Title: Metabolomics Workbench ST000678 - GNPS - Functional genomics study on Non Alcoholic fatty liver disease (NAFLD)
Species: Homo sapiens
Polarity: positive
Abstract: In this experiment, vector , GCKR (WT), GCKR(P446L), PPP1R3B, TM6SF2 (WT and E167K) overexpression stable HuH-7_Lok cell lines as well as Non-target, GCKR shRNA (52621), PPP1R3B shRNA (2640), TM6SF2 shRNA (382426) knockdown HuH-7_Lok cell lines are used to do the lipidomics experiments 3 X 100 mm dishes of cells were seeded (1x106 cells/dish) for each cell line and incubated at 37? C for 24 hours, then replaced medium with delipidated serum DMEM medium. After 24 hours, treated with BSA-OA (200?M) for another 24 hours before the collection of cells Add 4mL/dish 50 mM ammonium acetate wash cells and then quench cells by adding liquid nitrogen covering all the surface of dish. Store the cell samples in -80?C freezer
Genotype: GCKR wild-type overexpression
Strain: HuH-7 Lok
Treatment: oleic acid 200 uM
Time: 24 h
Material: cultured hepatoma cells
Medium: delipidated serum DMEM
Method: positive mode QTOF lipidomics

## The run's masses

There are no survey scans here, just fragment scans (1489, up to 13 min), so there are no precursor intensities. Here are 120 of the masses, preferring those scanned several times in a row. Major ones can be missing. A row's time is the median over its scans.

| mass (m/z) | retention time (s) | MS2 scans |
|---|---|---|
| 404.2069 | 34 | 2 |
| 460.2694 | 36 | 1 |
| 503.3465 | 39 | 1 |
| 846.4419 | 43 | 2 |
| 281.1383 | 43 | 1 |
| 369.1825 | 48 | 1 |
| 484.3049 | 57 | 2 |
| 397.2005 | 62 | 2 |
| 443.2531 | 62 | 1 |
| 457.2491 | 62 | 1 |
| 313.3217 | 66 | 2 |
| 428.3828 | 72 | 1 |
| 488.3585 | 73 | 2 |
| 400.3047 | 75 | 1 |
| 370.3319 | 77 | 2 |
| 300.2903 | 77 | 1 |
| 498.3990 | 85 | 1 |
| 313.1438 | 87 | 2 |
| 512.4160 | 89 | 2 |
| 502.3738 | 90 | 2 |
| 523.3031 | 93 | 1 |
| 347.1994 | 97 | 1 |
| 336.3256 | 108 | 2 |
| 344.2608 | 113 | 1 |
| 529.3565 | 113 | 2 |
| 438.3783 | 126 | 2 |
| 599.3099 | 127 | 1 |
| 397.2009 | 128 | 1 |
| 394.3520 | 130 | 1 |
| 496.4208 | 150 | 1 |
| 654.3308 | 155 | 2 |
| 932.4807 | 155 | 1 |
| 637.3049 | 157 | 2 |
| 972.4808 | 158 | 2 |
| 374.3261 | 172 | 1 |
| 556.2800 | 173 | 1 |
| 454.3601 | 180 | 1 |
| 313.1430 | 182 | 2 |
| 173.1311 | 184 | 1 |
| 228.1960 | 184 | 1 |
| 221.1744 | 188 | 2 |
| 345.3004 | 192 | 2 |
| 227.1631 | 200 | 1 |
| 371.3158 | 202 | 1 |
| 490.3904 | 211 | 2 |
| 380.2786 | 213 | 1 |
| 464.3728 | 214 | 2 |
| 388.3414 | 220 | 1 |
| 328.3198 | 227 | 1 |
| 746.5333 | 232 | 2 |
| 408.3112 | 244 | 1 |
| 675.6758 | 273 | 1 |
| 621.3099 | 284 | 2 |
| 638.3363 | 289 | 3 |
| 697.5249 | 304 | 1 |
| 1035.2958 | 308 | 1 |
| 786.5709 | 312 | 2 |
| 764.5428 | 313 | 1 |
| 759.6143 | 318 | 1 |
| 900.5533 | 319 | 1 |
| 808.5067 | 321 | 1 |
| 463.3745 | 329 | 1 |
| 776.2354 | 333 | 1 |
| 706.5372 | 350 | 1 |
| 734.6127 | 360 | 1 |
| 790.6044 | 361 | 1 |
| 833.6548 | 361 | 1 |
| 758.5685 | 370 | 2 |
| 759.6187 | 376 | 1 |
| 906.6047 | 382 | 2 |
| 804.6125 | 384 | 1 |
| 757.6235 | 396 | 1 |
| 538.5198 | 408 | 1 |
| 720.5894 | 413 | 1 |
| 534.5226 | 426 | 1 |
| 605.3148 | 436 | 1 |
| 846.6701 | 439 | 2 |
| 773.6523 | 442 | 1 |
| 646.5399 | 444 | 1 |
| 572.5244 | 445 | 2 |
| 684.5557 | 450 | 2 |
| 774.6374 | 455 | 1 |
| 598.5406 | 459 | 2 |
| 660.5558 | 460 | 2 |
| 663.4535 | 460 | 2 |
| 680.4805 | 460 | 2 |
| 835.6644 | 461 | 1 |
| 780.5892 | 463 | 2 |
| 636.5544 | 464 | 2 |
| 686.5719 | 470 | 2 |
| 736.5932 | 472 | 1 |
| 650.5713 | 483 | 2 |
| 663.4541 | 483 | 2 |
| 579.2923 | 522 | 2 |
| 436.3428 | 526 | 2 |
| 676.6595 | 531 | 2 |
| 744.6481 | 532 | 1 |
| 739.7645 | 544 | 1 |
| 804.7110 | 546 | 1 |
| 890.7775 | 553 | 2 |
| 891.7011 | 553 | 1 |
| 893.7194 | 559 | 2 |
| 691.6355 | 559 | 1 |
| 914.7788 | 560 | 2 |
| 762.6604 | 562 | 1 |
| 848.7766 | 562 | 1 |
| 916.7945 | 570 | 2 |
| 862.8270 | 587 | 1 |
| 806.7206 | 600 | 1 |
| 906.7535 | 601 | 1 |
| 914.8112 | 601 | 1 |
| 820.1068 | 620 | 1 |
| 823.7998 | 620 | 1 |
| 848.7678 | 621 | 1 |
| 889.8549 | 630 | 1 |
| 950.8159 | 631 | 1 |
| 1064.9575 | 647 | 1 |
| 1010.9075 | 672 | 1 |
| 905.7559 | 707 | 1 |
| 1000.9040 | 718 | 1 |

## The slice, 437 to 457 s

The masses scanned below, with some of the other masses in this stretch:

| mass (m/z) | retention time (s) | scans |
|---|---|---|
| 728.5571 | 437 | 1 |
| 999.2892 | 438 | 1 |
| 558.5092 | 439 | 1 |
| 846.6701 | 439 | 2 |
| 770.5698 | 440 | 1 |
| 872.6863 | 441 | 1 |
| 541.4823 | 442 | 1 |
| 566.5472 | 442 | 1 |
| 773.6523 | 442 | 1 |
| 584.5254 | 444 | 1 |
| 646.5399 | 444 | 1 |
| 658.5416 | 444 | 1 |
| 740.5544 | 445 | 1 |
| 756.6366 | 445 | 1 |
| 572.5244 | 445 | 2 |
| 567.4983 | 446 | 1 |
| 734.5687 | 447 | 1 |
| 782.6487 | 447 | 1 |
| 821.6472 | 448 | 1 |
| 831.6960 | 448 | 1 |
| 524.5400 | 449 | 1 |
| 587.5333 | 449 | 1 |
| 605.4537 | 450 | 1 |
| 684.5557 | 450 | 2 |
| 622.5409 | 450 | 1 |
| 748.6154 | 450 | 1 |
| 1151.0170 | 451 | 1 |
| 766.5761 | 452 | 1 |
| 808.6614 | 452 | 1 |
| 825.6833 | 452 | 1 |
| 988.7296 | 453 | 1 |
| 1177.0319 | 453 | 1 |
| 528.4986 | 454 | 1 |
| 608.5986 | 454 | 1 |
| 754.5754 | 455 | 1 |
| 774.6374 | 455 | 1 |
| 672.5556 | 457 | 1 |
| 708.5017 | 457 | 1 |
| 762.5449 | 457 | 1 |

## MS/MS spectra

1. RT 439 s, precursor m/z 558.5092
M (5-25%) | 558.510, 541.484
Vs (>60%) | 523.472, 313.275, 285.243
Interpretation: [M+NH4]+ of DG 14:0_16:0, C33H64O5 (rule-based lipid annotation). Branching and the place of the chain on the backbone are not determined.
Assigned peaks: 285.243 = C17H33O3+; 313.275 = C19H37O3+; 523.472 = C33H63O4+ (loss of H2O + NH3); 541.484 = C33H65O5+ (loss of NH3); 558.510 = precursor

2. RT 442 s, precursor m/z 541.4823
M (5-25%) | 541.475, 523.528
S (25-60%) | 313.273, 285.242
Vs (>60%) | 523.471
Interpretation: Elutes with scan 1, and together they fit one molecule, C33H64O5, as [M+NH4]+ there and [M+H]+ here. So this ion is probably C33H65O5+.
Assigned peaks: 285.242 = C17H33O3+; 313.273 = C19H37O3+; 523.471 = C33H63O4+ (loss of H2O)

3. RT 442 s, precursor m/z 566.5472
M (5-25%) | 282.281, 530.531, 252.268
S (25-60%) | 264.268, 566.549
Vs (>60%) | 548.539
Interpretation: ceramide; Cer 18:1;O2/18:0; C36H71NO3; [M+H]+.
Assigned peaks: 252.268 = C17H34N+; 264.268 = C18H34N+; 530.531 = C36H68NO+ (loss of 2 H2O); 548.539 = C36H70NO2+ (loss of H2O); 566.549 = precursor

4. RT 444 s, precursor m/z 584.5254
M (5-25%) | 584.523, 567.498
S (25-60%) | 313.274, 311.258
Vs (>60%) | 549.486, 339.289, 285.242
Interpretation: Fragments are those of a diacylglycerol. Mass fits DG 32:1, C35H66O5, as [M+NH4]+.
Assigned peaks: 285.242 = C17H33O3+; 311.258 = C19H35O3+; 313.274 = C19H37O3+; 339.289 = C21H39O3+; 549.486 = C35H65O4+ (loss of H2O + NH3); 567.498 = C35H67O5+ (loss of NH3); 584.523 = precursor

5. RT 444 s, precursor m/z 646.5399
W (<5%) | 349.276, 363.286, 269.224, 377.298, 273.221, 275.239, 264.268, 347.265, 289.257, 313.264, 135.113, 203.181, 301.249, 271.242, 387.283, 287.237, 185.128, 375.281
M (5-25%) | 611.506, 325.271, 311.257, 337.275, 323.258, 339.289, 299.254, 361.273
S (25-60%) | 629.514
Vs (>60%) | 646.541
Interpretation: Fragments are those of a diacylglycerol. Mass fits DG 37:5, C40H68O5, as [M+NH4]+.
Assigned peaks: 203.181 = C15H23+; 264.268 = C18H34N+; 271.242 = C20H31+; 273.221 = C19H29O+; 287.237 = C20H31O+; 311.257 = C19H35O3+; 323.258 = C20H35O3+; 337.275 = C21H37O3+; 339.289 = C21H39O3+; 361.273 = C23H37O3+; 611.506 = C40H67O4+ (loss of H2O + NH3); 629.514 = C40H69O5+ (loss of NH3); 646.541 = precursor

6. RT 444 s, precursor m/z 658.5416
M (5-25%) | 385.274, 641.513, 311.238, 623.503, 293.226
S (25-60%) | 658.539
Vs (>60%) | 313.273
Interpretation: The fragments point to diacylglycerol: DG 16:0_22:6, C41H68O5, [M+NH4]+.
Assigned peaks: 293.226 = C22H29+; 311.238 = C22H31O+; 313.273 = C19H37O3+; 385.274 = C25H37O3+; 623.503 = C41H67O4+ (loss of H2O + NH3); 641.513 = C41H69O5+ (loss of NH3); 658.539 = precursor

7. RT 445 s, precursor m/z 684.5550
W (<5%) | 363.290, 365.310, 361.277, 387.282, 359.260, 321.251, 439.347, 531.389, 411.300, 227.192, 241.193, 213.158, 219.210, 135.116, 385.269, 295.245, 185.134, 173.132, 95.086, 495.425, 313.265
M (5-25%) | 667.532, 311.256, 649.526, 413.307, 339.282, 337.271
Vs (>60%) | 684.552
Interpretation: Likely formula C43H70O5 ([M+NH4]+, ion C43H74NO5+). A better scan would help confirm this. (p = 0.82).
Assigned peaks: 95.086 = C7H11+; 135.116 = C10H15+; 173.132 = C13H17+; 219.210 = C16H27+; 311.256 = C19H35O3+; 337.271 = C21H37O3+; 359.260 = C23H35O3+; 361.277 = C26H35N+•; 363.290 = C23H39O3+; 365.310 = C26H39N+•; 413.307 = C27H41O3+; 667.532 = C43H71O5+ (loss of NH3); 684.552 = precursor

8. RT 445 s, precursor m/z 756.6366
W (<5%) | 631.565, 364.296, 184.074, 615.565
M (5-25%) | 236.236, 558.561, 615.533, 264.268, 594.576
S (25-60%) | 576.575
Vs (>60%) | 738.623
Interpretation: Likely formula C44H85NO8 ([M+H]+, ion C44H86NO8+). (p = 0.98).
Assigned peaks: 236.236 = C16H30N+; 264.268 = C18H34N+; 558.561 = C38H72NO+ (loss of C6H14O7); 576.575 = C38H74NO2+ (loss of C6H12O6); 738.623 = C44H84NO7+ (loss of H2O)

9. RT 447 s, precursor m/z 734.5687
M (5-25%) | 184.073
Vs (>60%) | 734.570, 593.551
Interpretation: Ion formula C40H81NO8P+; adduct and structure open. (p = 0.98).
Assigned peaks: 184.073 = C5H15NO4P+; 593.551 = C38H73O4+ (loss of C2H8NO4P); 734.570 = precursor

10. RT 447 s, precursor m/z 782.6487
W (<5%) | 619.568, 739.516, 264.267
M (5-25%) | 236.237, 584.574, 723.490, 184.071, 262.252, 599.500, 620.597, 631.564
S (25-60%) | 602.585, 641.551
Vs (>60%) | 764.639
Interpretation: Likely formula C46H87NO8 ([M+H]+, ion C46H88NO8+). (p = 0.95).
Assigned peaks: 236.237 = C16H30N+; 262.252 = C18H32N+; 584.574 = C40H74NO+ (loss of C6H14O7); 602.585 = C40H76NO2+ (loss of C6H12O6); 620.597 = C40H78NO3+ (loss of C6H10O5); 631.564 = C41H75O4+ (loss of C5H13NO4); 764.639 = C46H86NO7+ (loss of H2O)

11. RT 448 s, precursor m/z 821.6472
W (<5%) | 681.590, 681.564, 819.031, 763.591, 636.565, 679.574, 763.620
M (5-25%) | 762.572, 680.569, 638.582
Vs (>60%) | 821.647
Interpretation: Likely formula C46H91N2O6P ([M+Na]+, ion C46H91N2NaO6P+). (p = 0.94). Likely class: Sphingolipids.
Assigned peaks: 681.564 = C38H79N2NaO4P+ (loss of C8H12O2); 762.572 = C43H82NNaO6P+ (loss of C3H9N); 821.647 = precursor

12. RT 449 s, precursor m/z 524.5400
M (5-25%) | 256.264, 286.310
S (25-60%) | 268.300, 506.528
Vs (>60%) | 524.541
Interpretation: Likely formula C34H69NO2 ([M+H]+, ion C34H70NO2+). (p = 0.99).
Assigned peaks: 256.264 = C16H34NO+; 268.300 = C18H38N+; 286.310 = C18H40NO+; 506.528 = C34H68NO+ (loss of H2O); 524.541 = precursor

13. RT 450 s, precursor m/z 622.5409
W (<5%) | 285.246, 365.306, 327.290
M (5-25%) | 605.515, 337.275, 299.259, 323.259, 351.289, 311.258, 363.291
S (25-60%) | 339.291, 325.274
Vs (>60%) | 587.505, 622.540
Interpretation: Lipid: DG 35:3 (C38H68O5, [M+NH4]+).
Assigned peaks: 299.259 = C18H35O3+; 311.258 = C19H35O3+; 323.259 = C20H35O3+; 325.274 = C20H37O3+; 337.275 = C21H37O3+; 339.291 = C21H39O3+; 351.289 = C22H39O3+; 363.291 = C23H39O3+; 587.505 = C38H67O4+ (loss of H2O + NH3); 605.515 = C38H69O5+ (loss of NH3); 622.540 = precursor

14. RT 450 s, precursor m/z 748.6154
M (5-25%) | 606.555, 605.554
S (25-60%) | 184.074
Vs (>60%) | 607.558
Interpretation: Probably PC O-34:0, C42H86NO7P, as [M+H]+. A better scan would help confirm this. (p = 0.76).
Assigned peaks: 184.074 = C5H15NO4P+; 605.554 = C39H73O4+; 606.555 = C35H77NO4P+ (loss of C7H10O3)

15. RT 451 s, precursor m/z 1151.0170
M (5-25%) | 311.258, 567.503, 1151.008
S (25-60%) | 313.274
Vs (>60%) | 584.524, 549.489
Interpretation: Ion formula C70H136NO10+; adduct and structure open. This ion alone may not settle the call. Much of the strong signal is not assigned to this ion.

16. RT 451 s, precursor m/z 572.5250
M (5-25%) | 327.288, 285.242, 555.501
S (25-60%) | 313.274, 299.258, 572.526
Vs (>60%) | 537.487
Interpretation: DG 31:0, C34H66O5, [M+NH4]+; diacylglycerol by its class-specific fragments. Only the total of carbons and double bonds is known.
Assigned peaks: 285.242 = C17H33O3+; 299.258 = C18H35O3+; 313.274 = C19H37O3+; 327.288 = C20H39O3+; 537.487 = C34H65O4+ (loss of H2O + NH3); 555.501 = C34H67O5+ (loss of NH3); 572.526 = precursor

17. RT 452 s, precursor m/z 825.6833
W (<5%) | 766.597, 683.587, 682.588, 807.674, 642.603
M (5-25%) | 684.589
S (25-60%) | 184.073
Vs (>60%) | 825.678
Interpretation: Ion formula C48H94N2O6P+; adduct and structure open. (p = 0.95).
Assigned peaks: 184.073 = C5H15NO4P+; 682.588 = C41H81NO4P+ (loss of C7H13NO2); 807.674 = C48H92N2O5P+ (loss of H2O); 825.678 = precursor

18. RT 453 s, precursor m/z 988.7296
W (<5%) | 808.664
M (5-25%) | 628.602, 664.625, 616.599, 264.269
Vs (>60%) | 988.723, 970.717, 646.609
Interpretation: A weak lead: Hex2Cer 42:2;O3, C54H101NO14, [M+H]+. (p = 0.63).
Assigned peaks: 264.269 = C18H34N+; 616.599 = C41H78NO2+; 628.602 = C42H78NO2+; 646.609 = C42H80NO3+; 664.625 = C42H82NO4+; 970.717 = C54H100NO13+ (loss of H2O); 988.723 = precursor

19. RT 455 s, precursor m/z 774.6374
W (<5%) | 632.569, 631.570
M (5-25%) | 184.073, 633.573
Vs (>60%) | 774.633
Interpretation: [M+H]+ of PC O-36:1, C44H88NO7P (rule-based lipid annotation).
Assigned peaks: 184.073 = C5H15NO4P+; 631.570 = C41H75O4+; 774.633 = precursor

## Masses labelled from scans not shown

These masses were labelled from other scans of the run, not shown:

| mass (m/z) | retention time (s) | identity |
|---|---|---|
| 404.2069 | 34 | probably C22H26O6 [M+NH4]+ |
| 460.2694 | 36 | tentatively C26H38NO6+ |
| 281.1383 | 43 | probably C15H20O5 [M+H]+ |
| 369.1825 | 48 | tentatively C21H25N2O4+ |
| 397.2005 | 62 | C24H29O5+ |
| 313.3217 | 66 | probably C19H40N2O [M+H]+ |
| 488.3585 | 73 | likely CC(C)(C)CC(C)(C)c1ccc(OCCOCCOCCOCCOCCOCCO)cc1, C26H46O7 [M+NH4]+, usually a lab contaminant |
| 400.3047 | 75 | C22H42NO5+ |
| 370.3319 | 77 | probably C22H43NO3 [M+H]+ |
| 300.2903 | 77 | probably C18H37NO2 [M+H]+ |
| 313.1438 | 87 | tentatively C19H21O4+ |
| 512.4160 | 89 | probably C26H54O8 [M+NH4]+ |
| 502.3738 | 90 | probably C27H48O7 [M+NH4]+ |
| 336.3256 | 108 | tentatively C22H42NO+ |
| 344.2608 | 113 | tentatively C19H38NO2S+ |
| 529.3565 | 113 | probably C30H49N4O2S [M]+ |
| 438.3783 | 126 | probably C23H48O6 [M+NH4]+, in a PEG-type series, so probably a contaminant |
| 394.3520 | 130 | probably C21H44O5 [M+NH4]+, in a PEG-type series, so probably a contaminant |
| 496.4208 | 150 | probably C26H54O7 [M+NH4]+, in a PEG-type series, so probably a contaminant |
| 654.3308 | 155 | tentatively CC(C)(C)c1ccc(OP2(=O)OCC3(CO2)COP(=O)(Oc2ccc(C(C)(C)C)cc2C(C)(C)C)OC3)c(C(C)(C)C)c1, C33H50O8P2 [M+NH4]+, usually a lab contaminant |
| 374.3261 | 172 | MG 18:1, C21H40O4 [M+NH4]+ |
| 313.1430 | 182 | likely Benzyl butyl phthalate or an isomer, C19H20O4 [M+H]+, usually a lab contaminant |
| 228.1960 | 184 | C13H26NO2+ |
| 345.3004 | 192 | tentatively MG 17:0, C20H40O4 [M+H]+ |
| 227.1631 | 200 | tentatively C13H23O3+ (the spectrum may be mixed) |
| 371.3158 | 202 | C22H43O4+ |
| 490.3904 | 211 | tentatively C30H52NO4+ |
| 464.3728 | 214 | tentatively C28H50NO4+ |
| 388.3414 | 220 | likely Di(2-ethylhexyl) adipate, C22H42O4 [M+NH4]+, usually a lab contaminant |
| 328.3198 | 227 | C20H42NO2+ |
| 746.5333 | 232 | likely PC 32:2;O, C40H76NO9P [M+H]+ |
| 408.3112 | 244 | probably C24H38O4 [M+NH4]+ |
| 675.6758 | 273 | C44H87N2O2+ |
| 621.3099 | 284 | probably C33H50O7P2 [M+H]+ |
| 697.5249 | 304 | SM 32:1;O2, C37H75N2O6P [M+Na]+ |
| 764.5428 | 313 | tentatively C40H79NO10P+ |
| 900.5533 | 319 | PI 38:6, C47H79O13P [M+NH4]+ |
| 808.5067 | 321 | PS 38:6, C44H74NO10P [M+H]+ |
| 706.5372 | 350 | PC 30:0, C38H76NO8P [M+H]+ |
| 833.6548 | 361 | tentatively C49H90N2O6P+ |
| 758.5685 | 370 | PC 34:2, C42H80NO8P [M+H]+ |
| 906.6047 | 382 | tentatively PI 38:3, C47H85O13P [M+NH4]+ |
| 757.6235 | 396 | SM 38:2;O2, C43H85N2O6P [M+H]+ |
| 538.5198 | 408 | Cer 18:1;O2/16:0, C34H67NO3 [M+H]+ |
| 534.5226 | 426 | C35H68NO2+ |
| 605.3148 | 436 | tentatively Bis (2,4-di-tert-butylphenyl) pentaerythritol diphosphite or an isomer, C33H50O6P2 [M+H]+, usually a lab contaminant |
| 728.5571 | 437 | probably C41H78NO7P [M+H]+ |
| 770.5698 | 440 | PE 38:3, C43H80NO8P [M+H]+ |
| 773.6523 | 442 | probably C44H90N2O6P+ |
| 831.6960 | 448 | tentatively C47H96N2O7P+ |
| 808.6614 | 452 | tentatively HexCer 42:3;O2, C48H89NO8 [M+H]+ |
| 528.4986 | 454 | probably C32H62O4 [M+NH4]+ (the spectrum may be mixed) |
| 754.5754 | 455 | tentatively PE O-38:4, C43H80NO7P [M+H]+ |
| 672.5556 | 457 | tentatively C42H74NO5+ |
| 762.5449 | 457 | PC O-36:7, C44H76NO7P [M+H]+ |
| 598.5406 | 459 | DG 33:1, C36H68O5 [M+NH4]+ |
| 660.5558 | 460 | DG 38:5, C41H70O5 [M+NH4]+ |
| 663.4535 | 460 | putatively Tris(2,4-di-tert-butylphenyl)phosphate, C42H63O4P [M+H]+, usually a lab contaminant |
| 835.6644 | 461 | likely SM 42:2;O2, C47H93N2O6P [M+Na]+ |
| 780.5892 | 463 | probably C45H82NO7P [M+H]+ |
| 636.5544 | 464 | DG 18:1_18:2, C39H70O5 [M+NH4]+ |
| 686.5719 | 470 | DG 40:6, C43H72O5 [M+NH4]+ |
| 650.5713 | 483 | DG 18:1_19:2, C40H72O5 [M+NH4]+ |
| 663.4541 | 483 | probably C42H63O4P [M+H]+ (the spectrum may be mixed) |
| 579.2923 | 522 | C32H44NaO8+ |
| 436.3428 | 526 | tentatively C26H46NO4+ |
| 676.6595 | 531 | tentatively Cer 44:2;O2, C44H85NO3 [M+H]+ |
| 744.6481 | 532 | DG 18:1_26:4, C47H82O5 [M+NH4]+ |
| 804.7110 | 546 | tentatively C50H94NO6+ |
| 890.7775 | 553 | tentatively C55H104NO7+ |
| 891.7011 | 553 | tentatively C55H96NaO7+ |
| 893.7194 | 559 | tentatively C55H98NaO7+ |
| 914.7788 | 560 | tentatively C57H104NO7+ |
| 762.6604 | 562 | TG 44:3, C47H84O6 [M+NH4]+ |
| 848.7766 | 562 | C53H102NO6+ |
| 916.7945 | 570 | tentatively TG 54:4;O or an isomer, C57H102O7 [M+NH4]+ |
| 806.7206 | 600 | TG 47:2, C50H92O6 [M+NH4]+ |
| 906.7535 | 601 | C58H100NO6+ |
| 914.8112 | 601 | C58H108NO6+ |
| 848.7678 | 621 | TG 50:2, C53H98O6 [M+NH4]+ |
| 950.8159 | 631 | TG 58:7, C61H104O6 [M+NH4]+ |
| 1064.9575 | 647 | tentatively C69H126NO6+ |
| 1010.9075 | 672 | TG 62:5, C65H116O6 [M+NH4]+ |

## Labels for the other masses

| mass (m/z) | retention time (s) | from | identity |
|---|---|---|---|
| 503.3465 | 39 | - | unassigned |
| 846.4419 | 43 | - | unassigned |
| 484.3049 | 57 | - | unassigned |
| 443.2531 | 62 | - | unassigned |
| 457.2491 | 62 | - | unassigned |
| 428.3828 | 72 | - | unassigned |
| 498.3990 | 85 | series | probably a PEG-type polymer or detergent, one of a series 44.026 Da apart in neutral mass |
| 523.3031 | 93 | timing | probably [M+K]+ of the molecule that gives 502.3738 (C27H48O7) |
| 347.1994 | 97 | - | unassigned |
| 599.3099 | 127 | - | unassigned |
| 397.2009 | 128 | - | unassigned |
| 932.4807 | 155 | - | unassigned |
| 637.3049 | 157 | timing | probably [M+H]+ of the molecule that gives 654.3308 (C33H50O8P2), usually a lab contaminant |
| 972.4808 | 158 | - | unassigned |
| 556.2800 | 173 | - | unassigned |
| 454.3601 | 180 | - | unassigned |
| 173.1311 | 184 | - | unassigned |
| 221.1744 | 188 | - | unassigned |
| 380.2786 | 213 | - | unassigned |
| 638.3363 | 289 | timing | probably [M+NH4]+ of the molecule that gives 621.3099 (C33H50O7P2) |
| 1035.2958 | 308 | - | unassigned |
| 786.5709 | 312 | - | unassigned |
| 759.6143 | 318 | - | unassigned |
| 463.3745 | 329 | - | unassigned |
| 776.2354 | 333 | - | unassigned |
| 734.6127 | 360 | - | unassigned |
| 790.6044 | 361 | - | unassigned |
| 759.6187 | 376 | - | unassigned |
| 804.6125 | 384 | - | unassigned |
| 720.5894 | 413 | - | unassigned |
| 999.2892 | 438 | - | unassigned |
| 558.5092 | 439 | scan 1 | DG 14:0_16:0, C33H64O5 [M+NH4]+ |
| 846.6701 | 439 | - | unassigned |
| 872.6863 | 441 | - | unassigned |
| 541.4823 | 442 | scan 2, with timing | probably [M+H]+ of the molecule that gives 558.5092 (DG 14:0_16:0) |
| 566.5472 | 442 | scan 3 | Cer 18:1;O2/18:0, C36H71NO3 [M+H]+ |
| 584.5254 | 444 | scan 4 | DG 32:1, C35H66O5 [M+NH4]+ |
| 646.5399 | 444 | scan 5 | DG 37:5, C40H68O5 [M+NH4]+ |
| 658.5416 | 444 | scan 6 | DG 16:0_22:6, C41H68O5 [M+NH4]+ |
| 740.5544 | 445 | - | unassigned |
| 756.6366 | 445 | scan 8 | probably C44H85NO8 [M+H]+ |
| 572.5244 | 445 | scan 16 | DG 31:0, C34H66O5 [M+NH4]+ |
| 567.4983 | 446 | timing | probably [M+H]+ of the molecule that gives 584.5254 (DG 32:1) |
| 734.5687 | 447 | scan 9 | C40H81NO8P+ |
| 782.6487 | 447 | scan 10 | probably C46H87NO8 [M+H]+ |
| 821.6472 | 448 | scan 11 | probably C46H91N2O6P [M+Na]+ |
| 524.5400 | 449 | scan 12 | probably C34H69NO2 [M+H]+ |
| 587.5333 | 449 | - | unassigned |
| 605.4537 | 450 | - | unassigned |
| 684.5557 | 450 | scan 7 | probably C43H70O5 [M+NH4]+ |
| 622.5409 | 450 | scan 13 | DG 35:3, C38H68O5 [M+NH4]+ |
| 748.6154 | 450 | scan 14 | likely PC O-34:0, C42H86NO7P [M+H]+ |
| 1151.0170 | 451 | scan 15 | probably C70H136NO10+ (the spectrum may be mixed) |
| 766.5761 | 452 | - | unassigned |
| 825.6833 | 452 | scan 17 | C48H94N2O6P+ |
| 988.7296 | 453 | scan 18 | tentatively Hex2Cer 42:2;O3, C54H101NO14 [M+H]+ |
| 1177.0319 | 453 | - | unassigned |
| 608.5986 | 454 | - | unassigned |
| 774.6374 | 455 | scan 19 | PC O-36:1, C44H88NO7P [M+H]+ |
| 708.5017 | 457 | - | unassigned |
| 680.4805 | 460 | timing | probably [M+NH4]+ of the molecule that gives 663.4535 (putatively Tris(2,4-di-tert-butylphenyl)phosphate), usually a lab contaminant |
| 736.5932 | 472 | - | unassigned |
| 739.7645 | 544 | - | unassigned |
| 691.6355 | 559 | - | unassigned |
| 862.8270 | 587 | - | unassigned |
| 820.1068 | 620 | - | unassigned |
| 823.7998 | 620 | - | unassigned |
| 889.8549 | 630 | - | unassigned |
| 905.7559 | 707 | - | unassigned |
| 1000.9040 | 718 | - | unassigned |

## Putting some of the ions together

- At 90 s, 2 masses probably come from one molecule, C27H48O7: 502.3738 [M+NH4]+ and 523.3031 [M+K]+.
- At 155 s, 2 masses probably come from one molecule, tentatively CC(C)(C)c1ccc(OP2(=O)OCC3(CO2)COP(=O)(Oc2ccc(C(C)(C)C)cc2C(C)(C)C)OC3)c(C(C)(C)C)c1 (C33H50O8P2), usually a lab contaminant: 654.3308 [M+NH4]+ and 637.3049 [M+H]+.
- At 284 s, 2 masses probably come from one molecule, C33H50O7P2: 621.3099 [M+H]+ and 638.3363 [M+NH4]+.
- At 439 s, 2 masses probably come from one molecule, DG 14:0_16:0 (C33H64O5): 558.5092 [M+NH4]+ and 541.4823 [M+H]+.
- At 444 s, 2 masses probably come from one molecule, DG 32:1 (C35H66O5): 584.5254 [M+NH4]+ and 567.4983 [M+H]+.
- At 460 s, 2 masses probably come from one molecule, putatively Tris(2,4-di-tert-butylphenyl)phosphate (C42H63O4P), usually a lab contaminant: 663.4535 [M+H]+ and 680.4805 [M+NH4]+.